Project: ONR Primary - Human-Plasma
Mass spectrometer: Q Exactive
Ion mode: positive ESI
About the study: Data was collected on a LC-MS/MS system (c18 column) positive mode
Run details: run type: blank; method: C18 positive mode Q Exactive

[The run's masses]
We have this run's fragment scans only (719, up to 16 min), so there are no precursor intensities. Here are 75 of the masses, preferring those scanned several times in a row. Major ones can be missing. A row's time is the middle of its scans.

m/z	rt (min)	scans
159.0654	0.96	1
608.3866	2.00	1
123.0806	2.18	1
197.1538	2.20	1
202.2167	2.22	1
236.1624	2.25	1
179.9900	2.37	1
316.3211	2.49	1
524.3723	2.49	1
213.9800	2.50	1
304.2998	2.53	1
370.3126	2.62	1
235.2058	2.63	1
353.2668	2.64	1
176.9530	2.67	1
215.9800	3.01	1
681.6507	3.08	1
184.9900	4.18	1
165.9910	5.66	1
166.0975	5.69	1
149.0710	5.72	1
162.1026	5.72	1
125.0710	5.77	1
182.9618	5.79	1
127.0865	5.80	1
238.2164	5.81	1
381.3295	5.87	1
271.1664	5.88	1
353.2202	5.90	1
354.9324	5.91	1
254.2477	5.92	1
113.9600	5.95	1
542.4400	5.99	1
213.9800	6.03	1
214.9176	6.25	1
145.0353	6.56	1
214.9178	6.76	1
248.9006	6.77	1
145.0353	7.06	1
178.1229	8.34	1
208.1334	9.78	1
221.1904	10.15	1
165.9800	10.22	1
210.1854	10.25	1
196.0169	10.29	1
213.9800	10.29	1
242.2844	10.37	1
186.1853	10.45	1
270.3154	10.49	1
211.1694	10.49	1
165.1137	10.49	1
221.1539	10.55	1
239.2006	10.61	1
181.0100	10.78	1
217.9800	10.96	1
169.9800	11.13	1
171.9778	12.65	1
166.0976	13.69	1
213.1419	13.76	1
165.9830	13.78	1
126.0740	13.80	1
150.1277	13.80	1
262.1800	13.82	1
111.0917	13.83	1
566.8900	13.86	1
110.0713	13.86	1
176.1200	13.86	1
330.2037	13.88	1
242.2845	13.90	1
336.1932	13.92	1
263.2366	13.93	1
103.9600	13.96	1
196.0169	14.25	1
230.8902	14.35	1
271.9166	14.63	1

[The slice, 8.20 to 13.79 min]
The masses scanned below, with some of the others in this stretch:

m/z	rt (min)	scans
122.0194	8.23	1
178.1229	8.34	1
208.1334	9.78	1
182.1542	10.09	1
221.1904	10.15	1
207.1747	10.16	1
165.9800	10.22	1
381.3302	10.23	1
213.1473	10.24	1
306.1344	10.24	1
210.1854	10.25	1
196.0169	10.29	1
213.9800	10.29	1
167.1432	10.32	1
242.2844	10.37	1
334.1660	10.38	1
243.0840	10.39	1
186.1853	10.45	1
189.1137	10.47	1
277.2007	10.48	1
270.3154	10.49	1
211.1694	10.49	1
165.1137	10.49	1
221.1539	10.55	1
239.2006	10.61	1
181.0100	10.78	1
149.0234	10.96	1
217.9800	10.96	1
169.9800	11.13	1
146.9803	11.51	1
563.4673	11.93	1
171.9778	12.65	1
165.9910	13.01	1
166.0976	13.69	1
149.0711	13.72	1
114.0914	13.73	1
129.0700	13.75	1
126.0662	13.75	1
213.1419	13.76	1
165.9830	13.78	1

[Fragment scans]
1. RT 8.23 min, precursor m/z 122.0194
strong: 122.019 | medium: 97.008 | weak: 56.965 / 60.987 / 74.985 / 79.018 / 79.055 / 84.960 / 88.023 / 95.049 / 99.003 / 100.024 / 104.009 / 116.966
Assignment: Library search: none. Formula: undetermined. Mass differences fit H2O to 104.009.

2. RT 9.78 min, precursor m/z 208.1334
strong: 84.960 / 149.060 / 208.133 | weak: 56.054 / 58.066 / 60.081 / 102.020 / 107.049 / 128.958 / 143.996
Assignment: Ion formula C12H18NO2+; adduct and structure open. Confidence 1.00.
Peaks: 208.133 precursor | 149.060 C9H9O2+ (C3H9N lost) | 107.049 C7H7O+ | 60.081 C3H10N+ | 58.066 C3H8N+

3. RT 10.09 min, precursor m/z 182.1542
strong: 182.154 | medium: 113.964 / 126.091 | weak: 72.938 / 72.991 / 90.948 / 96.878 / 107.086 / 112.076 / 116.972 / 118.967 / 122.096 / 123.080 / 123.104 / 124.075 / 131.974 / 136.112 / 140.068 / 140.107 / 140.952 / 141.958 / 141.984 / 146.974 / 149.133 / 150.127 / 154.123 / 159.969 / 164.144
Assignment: Best ion formula, uncertain: C11H20NO+. The call may need more than this one scan.

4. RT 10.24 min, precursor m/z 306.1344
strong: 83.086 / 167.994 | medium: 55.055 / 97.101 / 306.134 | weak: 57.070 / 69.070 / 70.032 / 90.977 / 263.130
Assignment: Best ion formula, uncertain: C17H24NS2+. Confidence 0.51.
Peaks: 306.134 precursor | 167.994 C7H6NS2+ | 97.101 C7H13+ | 83.086 C6H11+ | 69.070 C5H9+ | 55.055 C4H7+

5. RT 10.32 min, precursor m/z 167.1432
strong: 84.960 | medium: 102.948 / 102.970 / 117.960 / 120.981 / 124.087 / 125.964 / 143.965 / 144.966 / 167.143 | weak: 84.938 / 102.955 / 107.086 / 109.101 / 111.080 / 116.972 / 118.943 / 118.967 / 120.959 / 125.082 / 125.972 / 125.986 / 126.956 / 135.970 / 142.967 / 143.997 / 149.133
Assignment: Likely inorganic or metal-containing ion. Confidence 0.80.

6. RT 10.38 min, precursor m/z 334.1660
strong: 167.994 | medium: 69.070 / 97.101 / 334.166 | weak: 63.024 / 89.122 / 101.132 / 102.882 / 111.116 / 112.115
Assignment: Ion C19H28NS2+, likely [M+H]+ of C19H27NS2; structure open. Confidence 0.83. Likely class: Benzothiazoles.
Peaks: 334.166 precursor | 167.994 C7H6NS2+ | 111.116 C8H15+ | 101.132 C7H17+ | 97.101 C7H13+ | 69.070 C5H9+ | 63.024 C5H3+

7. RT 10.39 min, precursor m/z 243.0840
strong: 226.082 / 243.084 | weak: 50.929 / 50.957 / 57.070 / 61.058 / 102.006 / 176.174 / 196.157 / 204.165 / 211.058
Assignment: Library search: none. Ranked ion formulas (unconfirmed): C15H15OS+, score 0.36.

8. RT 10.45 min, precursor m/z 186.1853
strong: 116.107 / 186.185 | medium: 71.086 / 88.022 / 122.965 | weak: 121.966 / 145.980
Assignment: Ion C11H24NO+, likely [M+H]+ of C11H23NO; structure open. Confidence 0.98.
Peaks: 186.185 precursor | 116.107 C6H14NO+ (C5H10 lost) | 71.086 C5H11+
Candidates for C11H23NO [M+H]+, with the chance of each: 0.10 CCC(C)CNC(=O)C(C)C(C)C (in silico) | 0.06 N-[(2S)-2-methylbutyl]hexanamide, CCCCCC(=O)NCC(C)CC | 0.06 3-methyl-N-(2-methylbutyl)pentanamide, CCC(C)CNC(=O)CC(C)CC | 0.04 N-pentylhexanamide, CCCCCNC(=O)CCCCC | 0.74 other

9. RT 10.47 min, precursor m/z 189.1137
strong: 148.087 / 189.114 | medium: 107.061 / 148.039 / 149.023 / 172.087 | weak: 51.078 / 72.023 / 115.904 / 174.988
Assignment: Best ion formula, uncertain: C10H13N4+. The call may need more than this one scan. Confidence 0.84.
Peaks: 189.114 precursor | 172.087 C10H10N3+ (NH3 lost) | 148.087 C8H10N3+ (C2H3N lost) | 107.061 C6H7N2+ (C4H6N2 lost)

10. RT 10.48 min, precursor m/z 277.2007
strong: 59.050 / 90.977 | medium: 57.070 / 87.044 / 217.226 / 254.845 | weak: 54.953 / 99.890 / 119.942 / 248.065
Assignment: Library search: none. Formula: undetermined.

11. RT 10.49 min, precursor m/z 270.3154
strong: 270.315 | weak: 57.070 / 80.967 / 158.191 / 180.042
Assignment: Ion formula C18H40N+; adduct and structure open. Confidence 1.00. Likely class: Organonitrogen compounds.
Peaks: 270.315 precursor | 158.191 C10H24N+ | 57.070 C4H9+

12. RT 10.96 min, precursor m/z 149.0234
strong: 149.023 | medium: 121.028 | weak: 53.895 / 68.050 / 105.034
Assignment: Ion formula C8H5O3+; adduct and structure open. Confidence 0.99.
Peaks: 149.023 precursor | 121.028 C7H5O2+ (CO lost) | 105.034 C7H5O+ (CO2 lost)

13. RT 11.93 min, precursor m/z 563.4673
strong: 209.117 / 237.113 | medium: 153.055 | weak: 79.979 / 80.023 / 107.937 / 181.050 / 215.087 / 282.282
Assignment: Ion formula C35H63O5+; adduct and structure open. Confidence 0.98.
Peaks: 237.113 C13H17O4+ | 209.117 C12H17O3+ | 181.050 C9H9O4+ | 153.055 C8H9O3+

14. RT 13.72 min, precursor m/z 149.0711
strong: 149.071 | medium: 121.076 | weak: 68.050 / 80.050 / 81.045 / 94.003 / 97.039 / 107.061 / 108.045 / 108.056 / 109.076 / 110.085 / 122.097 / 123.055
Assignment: Ion formula C8H9N2O+; adduct and structure open. Confidence 1.00.
Peaks: 149.071 precursor | 123.055 C6H7N2O+ (C2H2 lost) | 121.076 C7H9N2+ (CO lost) | 108.045 C6H6NO+ (C2H3N lost) | 107.061 C6H7N2+ (C2H2O lost) | 97.039 C4H5N2O+ (C4H4 lost) | 81.045 C4H5N2+ (C4H4O lost) | 80.050 C5H6N+ (C3H3NO lost) | 68.050 C4H6N+ (C4H3NO lost)

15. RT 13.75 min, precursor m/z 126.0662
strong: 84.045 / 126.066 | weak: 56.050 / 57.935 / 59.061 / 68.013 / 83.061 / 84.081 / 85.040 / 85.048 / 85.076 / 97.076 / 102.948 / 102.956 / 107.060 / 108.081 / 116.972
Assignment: Ion C5H8N3O+, likely [M+H]+ of C5H7N3O; structure open. Confidence 0.97. Likely class: Diazines.
Peaks: 126.066 precursor | 85.040 C3H5N2O+ (C2H3N lost) | 84.045 C4H6NO+ (CH2N2 lost) | 83.061 C4H7N2+ (HNCO lost) | 59.061 C2H7N2+ (C3HNO lost) | 56.050 C3H6N+ (C2H2N2O lost)
Candidates for C5H7N3O [M+H]+, with the chance of each: 0.59 2-amino-4-hydroxy-6-methylpyrimidine, Cc1cc(O)nc(N)n1 | 0.41 other

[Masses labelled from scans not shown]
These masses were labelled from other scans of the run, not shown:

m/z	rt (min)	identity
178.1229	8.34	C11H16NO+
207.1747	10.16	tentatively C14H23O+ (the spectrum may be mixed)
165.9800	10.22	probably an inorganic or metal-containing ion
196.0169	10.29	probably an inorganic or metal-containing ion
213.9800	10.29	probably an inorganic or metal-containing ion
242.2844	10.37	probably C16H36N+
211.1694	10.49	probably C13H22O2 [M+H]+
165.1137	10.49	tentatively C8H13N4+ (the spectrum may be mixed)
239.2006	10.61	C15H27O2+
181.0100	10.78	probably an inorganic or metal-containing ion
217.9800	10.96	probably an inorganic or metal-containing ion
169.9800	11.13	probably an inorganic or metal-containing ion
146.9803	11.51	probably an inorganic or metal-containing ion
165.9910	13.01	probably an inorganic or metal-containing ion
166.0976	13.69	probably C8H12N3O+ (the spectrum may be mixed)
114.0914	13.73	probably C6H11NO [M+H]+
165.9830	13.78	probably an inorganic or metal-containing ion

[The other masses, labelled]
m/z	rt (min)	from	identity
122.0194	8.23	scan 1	not assigned
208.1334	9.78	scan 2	C12H18NO2+
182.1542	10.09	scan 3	tentatively C11H20NO+
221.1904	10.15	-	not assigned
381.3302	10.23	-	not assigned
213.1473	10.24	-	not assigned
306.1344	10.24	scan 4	tentatively C17H24NS2+
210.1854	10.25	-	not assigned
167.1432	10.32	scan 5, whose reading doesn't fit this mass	not assigned
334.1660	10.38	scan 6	probably C19H27NS2 [M+H]+
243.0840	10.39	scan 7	not assigned
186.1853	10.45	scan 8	probably C11H23NO [M+H]+
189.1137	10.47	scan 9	tentatively C10H13N4+
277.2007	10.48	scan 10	not assigned
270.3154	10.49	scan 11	C18H40N+
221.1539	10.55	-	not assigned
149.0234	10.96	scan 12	C8H5O3+
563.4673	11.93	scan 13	C35H63O5+
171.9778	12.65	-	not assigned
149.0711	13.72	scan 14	C8H9N2O+
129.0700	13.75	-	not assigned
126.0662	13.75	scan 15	probably C5H7N3O [M+H]+
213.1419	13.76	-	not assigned